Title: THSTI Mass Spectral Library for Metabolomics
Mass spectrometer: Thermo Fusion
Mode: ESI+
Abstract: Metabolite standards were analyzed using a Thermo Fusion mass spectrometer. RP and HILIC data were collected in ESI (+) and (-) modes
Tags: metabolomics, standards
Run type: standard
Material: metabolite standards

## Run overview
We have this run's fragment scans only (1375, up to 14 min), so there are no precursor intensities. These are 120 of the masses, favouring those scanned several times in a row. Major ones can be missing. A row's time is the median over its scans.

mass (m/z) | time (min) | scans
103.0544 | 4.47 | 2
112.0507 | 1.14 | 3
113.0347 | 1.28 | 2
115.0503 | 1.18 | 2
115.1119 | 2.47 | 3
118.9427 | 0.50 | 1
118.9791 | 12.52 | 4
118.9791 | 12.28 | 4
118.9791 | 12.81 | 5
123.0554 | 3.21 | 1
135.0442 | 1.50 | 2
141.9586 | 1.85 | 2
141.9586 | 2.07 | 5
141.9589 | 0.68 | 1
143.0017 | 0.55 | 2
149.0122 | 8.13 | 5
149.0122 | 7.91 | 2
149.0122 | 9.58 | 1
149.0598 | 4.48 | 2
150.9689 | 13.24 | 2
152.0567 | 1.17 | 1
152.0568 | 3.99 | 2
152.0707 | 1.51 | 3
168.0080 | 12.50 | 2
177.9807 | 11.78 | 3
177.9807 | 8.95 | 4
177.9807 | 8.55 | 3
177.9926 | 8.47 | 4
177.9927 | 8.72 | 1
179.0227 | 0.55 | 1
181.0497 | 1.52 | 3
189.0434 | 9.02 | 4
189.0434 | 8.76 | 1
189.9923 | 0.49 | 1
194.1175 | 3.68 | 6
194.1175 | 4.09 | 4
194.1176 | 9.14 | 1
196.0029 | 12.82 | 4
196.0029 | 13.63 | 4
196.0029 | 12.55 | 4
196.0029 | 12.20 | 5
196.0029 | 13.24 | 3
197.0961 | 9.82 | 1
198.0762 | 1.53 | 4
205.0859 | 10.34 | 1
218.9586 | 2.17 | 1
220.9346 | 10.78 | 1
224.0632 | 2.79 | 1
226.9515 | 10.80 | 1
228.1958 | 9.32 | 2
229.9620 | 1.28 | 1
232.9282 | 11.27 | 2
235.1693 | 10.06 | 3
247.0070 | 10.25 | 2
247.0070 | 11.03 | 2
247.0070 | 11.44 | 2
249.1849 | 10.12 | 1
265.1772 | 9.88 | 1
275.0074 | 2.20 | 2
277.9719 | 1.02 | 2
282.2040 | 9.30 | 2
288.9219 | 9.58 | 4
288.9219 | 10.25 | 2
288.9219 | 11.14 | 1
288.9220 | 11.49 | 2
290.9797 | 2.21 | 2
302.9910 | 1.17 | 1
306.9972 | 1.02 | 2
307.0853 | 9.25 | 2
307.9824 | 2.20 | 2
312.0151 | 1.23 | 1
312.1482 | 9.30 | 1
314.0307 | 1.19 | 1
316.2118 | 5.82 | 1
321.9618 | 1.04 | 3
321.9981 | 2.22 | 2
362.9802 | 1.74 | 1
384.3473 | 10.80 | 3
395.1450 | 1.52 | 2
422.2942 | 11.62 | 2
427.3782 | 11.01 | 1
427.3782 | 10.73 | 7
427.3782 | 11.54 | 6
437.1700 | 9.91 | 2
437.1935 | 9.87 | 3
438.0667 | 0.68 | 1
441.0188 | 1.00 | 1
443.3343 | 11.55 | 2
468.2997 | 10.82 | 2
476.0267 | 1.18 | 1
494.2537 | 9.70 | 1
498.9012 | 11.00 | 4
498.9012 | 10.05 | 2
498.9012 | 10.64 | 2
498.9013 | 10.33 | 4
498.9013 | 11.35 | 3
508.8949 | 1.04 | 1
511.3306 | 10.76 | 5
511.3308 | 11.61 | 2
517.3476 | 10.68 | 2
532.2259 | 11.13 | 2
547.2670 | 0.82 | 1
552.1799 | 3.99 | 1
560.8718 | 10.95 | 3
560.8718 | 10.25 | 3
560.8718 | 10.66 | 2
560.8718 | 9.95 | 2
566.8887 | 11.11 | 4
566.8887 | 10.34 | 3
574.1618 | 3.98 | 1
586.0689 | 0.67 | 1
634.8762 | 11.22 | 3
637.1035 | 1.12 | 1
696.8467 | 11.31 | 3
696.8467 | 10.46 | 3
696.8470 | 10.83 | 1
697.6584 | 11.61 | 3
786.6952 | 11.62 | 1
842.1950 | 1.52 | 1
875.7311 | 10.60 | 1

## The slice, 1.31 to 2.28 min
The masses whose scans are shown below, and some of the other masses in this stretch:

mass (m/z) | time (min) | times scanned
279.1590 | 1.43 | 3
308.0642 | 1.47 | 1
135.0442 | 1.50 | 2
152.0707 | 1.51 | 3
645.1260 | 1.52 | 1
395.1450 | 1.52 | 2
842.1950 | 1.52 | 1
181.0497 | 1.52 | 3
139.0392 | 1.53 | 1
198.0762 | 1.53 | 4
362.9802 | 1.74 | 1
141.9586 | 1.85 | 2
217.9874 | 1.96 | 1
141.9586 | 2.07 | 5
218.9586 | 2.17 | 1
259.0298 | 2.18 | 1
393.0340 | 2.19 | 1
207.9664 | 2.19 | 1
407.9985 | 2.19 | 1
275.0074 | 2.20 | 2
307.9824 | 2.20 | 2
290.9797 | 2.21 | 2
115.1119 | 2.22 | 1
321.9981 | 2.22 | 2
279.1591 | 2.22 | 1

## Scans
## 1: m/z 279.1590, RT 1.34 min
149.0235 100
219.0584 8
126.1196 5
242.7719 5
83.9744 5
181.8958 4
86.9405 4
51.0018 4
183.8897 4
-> Likely formula C16H22O4 ([M+H]+, ion C16H23O4+). Confidence 0.93.
Chance of each structure for C16H22O4 [M+H]+:
- Dibutyl phthalate, CCCCOC(=O)c1ccccc1C(=O)OCCCC: 32%
- Octyl hydrogen phthalate, CCCCCCCCOC(=O)c1ccccc1C(=O)O: 6%
- Diisobutyl phthalate, CC(C)COC(=O)c1ccccc1C(=O)OCC(C)C: 6%
- MEHP, CCCCC(CC)COC(=O)c1ccccc1C(=O)O: 4%
- none of these: 52%
Peak formulas, by exact mass:
- 149.0235 C8H5O3+ loss of C8H18O

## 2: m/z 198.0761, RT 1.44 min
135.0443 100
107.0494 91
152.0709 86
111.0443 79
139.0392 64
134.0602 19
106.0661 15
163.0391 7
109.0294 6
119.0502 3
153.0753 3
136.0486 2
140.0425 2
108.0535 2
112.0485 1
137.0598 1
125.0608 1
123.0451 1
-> [M+H]+ of dopa (C9H11NO4); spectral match. NC(Cc1ccc(O)c(O)c1)C(=O)O.
Peak formulas, by exact mass:
- 106.0661 C7H8N+ loss of C2H4O4
- 107.0494 C7H7O+ hydroxybenzyl
- 109.0294 C6H5O2+ (*c1ccc(O)c(O)c1)
- 111.0443 C6H7O2+ (*c1ccc(O)c(O)c1)
- 119.0502 C8H7O+ loss of CH5NO3
- 123.0451 C7H7O2+ (*Cc1ccc(O)c(O)c1)
- 134.0602 C8H8NO+ loss of CH2O2 + H2O
- 135.0443 C8H7O2+ loss of CH5NO2
- 139.0392 C7H7O3+ loss of C2H5NO
- 152.0709 C8H10NO2+ loss of CH2O2
- 163.0391 C9H7O3+ loss of H2O + NH3

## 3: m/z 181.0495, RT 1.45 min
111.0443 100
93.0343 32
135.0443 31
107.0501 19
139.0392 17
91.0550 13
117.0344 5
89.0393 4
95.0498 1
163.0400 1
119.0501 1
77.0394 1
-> Likely formula C9H8O4 ([M+H]+, ion C9H9O4+). Confidence 1.00.
Peak formulas, by exact mass:
- 89.0393 C7H5+ loss of C2H4O4
- 91.0550 C7H7+ loss of C2H2O4
- 93.0343 C6H5O+ loss of C3H4O3
- 107.0501 C7H7O+ loss of C2H2O3
- 111.0443 C6H7O2+ loss of C3H2O2
- 117.0344 C8H5O+ loss of CH2O2 + H2O
- 135.0443 C8H7O2+ loss of CH2O2
- 139.0392 C7H7O3+ loss of C2H2O

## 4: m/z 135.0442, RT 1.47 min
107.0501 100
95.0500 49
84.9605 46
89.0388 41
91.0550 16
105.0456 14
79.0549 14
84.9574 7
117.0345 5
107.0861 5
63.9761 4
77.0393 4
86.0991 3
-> Ion formula C8H7O2+; adduct and structure open. This ion alone may not settle the call. Confidence 0.98.
Peak formulas, by exact mass:
- 79.0549 C6H7+ loss of C2O2
- 89.0388 C7H5+ loss of CH2O2
- 91.0550 C7H7+ loss of CO2
- 107.0501 C7H7O+ loss of CO
- 117.0345 C8H5O+ loss of H2O

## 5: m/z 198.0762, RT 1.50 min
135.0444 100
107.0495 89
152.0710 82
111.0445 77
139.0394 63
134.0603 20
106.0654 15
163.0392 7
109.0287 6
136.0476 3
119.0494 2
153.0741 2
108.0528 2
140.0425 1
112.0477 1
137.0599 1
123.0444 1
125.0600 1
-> [M+H]+ of dopa (C9H11NO4); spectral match. NC(Cc1ccc(O)c(O)c1)C(=O)O.
Peak formulas, by exact mass:
- 106.0654 C7H8N+ loss of C2H4O4
- 107.0495 C7H7O+ hydroxybenzyl
- 109.0287 C6H5O2+ (*c1ccc(O)c(O)c1)
- 111.0445 C6H7O2+ (*c1ccc(O)c(O)c1)
- 119.0494 C8H7O+ loss of CH5NO3
- 123.0444 C7H7O2+ (*Cc1ccc(O)c(O)c1)
- 125.0600 C7H9O2+ (*Cc1ccc(O)c(O)c1)
- 134.0603 C8H8NO+ loss of CH2O2 + H2O
- 135.0444 C8H7O2+ loss of CH5NO2
- 139.0394 C7H7O3+ loss of C2H5NO
- 152.0710 C8H10NO2+ loss of CH2O2
- 163.0392 C9H7O3+ loss of H2O + NH3

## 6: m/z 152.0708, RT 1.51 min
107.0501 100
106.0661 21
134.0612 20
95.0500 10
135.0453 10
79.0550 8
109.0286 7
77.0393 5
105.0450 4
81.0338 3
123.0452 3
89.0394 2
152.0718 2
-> Ion formula C8H10NO2+; adduct and structure open. Possibly formed in the source. Confidence 0.96.
Peak formulas, by exact mass:
- 77.0393 C6H5+ loss of C2H5NO2
- 79.0550 C6H7+ loss of C2H3NO2
- 95.0500 C6H7O+ loss of C2H3NO
- 106.0661 C7H8N+ loss of CH2O2
- 107.0501 C7H7O+ loss of CH3NO
- 109.0286 C6H5O2+ loss of C2H5N
- 152.0718 C8H10NO2+ (precursor)

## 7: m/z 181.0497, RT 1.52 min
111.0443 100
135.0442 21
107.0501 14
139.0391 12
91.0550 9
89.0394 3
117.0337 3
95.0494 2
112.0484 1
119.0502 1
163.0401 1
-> Ion formula C9H9O4+; adduct and structure open. Confidence 1.00.
Peak formulas, by exact mass:
- 91.0550 C7H7+ loss of C2H2O4
- 107.0501 C7H7O+ loss of C2H2O3
- 111.0443 C6H7O2+ loss of C3H2O2
- 135.0442 C8H7O2+ loss of CH2O2
- 139.0391 C7H7O3+ loss of C2H2O

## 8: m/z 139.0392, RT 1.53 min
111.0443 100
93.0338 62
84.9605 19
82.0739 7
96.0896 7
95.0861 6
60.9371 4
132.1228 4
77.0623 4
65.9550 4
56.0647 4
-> Likely formula C7H6O3 ([M+H]+, ion C7H7O3+). Confidence 0.96.
Chance of each structure for C7H6O3 [M+H]+:
- 3,4-Dihydroxybenzaldehyde, O=Cc1ccc(O)c(O)c1: 23%
- none of these: 77%
Peak formulas, by exact mass:
- 93.0338 C6H5O+ loss of CH2O2
- 111.0443 C6H7O2+ loss of CO

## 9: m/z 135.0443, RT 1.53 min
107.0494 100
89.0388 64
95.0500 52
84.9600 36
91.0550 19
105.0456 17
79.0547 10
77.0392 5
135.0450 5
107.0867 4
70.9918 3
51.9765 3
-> Ion formula C8H7O2+; adduct and structure open. Confidence 1.00.
Peak formulas, by exact mass:
- 77.0392 C6H5+ loss of C2H2O2
- 79.0547 C6H7+ loss of C2O2
- 89.0388 C7H5+ loss of CH2O2
- 91.0550 C7H7+ loss of CO2
- 107.0494 C7H7O+ loss of CO
- 135.0450 C8H7O2+ (precursor)

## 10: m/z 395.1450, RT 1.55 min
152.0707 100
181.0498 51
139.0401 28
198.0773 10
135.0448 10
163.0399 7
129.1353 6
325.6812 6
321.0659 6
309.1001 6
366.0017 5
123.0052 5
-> Elutes with scan 2, and together they fit one molecule, C9H11NO4, as [M+H]+ there and [2M+H]+ here. So this ion is probably C18H23N2O8+.
Peak formulas, by exact mass:
- 135.0448 C8H7O2+
- 152.0707 C8H10NO2+
- 163.0399 C9H7O3+
- 181.0498 C9H9O4+

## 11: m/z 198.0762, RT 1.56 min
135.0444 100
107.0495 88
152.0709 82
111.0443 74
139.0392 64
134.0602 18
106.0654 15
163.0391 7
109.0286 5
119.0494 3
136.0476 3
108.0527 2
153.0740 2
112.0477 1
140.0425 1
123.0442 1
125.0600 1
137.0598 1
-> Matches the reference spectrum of dopa. Formula C9H11NO4, ion [M+H]+, structure NC(Cc1ccc(O)c(O)c1)C(=O)O.
Peak formulas, by exact mass:
- 106.0654 C7H8N+ loss of C2H4O4
- 107.0495 C7H7O+ hydroxybenzyl
- 109.0286 C6H5O2+ (*c1ccc(O)c(O)c1)
- 111.0443 C6H7O2+ (*c1ccc(O)c(O)c1)
- 119.0494 C8H7O+ loss of CH5NO3
- 123.0442 C7H7O2+ (*Cc1ccc(O)c(O)c1)
- 125.0600 C7H9O2+ (*Cc1ccc(O)c(O)c1)
- 134.0602 C8H8NO+ loss of CH2O2 + H2O
- 135.0444 C8H7O2+ loss of CH5NO2
- 139.0392 C7H7O3+ loss of C2H5NO
- 152.0709 C8H10NO2+ loss of CH2O2
- 163.0391 C9H7O3+ loss of H2O + NH3

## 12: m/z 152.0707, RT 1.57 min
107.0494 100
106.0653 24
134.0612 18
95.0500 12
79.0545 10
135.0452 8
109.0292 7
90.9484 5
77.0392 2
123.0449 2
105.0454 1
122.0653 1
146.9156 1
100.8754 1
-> Ion formula C8H10NO2+; adduct and structure open. Confidence 1.00.
Peak formulas, by exact mass:
- 79.0545 C6H7+ loss of C2H3NO2
- 95.0500 C6H7O+ loss of C2H3NO
- 106.0653 C7H8N+ loss of CH2O2
- 107.0494 C7H7O+ loss of CH3NO
- 109.0292 C6H5O2+ loss of C2H5N

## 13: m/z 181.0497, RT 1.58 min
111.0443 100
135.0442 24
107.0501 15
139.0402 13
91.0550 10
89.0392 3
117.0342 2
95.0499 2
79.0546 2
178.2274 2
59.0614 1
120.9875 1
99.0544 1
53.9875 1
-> Likely formula C9H8O4 ([M+H]+, ion C9H9O4+). Confidence 1.00.
Peak formulas, by exact mass:
- 91.0550 C7H7+ loss of C2H2O4
- 107.0501 C7H7O+ loss of C2H2O3
- 111.0443 C6H7O2+ loss of C3H2O2
- 135.0442 C8H7O2+ loss of CH2O2

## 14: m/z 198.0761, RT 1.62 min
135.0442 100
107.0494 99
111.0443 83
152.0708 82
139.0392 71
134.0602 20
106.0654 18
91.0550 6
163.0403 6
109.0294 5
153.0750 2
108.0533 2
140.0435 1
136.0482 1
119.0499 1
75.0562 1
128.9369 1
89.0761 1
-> Neutral formula C9H11NO4 ([M+H]+); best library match dopa, SMILES NC(Cc1ccc(O)c(O)c1)C(=O)O.
Peak formulas, by exact mass:
- 91.0550 C7H7+ benzyl/tropylium
- 106.0654 C7H8N+ loss of C2H4O4
- 107.0494 C7H7O+ hydroxybenzyl
- 111.0443 C6H7O2+ (*c1ccc(O)c(O)c1)
- 134.0602 C8H8NO+ loss of CH2O2 + H2O
- 135.0442 C8H7O2+ loss of CH5NO2
- 139.0392 C7H7O3+ loss of C2H5NO
- 152.0708 C8H10NO2+ loss of CH2O2

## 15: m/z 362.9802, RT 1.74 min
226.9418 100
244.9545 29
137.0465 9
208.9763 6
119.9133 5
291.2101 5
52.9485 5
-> Reads as inorganic or metal-containing ion. Confidence 0.80.

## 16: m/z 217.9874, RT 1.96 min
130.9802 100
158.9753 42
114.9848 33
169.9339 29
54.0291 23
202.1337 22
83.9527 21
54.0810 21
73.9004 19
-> Reads as inorganic or metal-containing ion. Confidence 0.65.

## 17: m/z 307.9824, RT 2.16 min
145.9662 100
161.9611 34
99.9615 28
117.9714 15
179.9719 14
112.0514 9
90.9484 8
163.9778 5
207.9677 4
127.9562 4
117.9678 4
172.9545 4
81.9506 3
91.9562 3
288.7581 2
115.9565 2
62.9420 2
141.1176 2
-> Reads as inorganic or metal-containing ion. Confidence 0.80.

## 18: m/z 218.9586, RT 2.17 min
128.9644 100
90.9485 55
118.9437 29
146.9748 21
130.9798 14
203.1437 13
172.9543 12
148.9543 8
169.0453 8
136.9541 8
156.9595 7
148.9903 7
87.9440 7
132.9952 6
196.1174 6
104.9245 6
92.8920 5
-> Reads as inorganic or metal-containing ion. Confidence 0.65.

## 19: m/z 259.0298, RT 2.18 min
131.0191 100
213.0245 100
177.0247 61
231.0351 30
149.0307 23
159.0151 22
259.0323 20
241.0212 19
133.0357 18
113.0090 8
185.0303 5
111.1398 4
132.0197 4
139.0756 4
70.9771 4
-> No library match. Formula: undetermined. Losses from the precursor: CO to 231.0351, CH2O2 to 213.0245.

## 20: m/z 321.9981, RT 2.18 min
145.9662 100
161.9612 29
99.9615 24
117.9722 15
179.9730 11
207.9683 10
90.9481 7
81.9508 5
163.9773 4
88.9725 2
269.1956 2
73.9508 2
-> Reads as inorganic or metal-containing ion. Confidence 0.80.

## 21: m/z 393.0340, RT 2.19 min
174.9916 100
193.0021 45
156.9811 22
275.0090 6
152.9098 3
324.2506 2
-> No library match. Ranked ion formulas (unconfirmed): C10H19O12P2+, score 0.19.

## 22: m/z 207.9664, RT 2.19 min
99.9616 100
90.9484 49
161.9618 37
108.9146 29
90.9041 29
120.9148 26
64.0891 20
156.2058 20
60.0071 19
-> Reads as inorganic or metal-containing ion. Confidence 0.65.

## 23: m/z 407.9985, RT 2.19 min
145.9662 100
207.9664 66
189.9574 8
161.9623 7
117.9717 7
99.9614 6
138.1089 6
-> Reads as inorganic or metal-containing ion. Confidence 0.65.

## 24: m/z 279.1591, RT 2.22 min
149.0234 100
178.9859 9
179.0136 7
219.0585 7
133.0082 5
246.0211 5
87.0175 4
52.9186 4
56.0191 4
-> Likely formula C16H22O4 ([M+H]+, ion C16H23O4+). Confidence 0.95.
Peak formulas, by exact mass:
- 149.0234 C8H5O3+ loss of C8H18O

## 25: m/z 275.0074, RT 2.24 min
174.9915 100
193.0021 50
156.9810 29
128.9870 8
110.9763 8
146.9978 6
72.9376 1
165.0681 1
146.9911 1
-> Reads as metal adduct ion. Confidence 0.89.

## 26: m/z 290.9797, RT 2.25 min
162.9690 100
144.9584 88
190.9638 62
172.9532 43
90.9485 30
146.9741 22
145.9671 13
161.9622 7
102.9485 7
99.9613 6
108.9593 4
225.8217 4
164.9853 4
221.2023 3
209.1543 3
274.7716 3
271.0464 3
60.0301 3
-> Reads as inorganic or metal-containing ion. Confidence 0.80.

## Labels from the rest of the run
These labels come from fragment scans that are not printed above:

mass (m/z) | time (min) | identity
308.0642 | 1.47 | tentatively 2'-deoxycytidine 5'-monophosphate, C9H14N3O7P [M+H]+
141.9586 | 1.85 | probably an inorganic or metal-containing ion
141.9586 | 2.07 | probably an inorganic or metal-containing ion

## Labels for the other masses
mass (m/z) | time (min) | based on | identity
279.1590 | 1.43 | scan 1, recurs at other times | probably C16H22O4 [M+H]+ (perhaps background, or a peak's tail)
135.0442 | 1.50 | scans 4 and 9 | probably C8H7O2+
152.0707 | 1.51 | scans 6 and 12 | probably C8H10NO2+
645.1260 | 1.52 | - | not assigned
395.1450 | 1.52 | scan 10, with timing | probably [2M+H]+ of the molecule that gives 198.0762 (putatively dopa)
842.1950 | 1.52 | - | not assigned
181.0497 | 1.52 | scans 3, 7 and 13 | probably C9H8O4 [M+H]+
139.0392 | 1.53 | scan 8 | probably C7H6O3 [M+H]+
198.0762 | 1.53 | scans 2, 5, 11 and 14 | putatively dopa, C9H11NO4 [M+H]+
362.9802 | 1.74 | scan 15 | probably an inorganic or metal-containing ion
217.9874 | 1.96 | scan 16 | probably an inorganic or metal-containing ion
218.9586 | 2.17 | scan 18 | probably an inorganic or metal-containing ion
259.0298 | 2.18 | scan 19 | not assigned
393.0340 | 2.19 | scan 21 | not assigned
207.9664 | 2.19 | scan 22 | probably an inorganic or metal-containing ion
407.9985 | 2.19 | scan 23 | probably an inorganic or metal-containing ion
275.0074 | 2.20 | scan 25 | probably a metal adduct ion
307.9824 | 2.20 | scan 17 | probably an inorganic or metal-containing ion
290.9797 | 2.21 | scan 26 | probably an inorganic or metal-containing ion
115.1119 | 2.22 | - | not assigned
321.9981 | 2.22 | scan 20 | probably an inorganic or metal-containing ion
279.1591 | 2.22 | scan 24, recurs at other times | probably C16H22O4 [M+H]+ (perhaps background, or a peak's tail)

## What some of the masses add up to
- At 1.53 min, 2 masses probably come from one molecule, putatively dopa (C9H11NO4): 198.0762 [M+H]+ and 395.1450 [2M+H]+.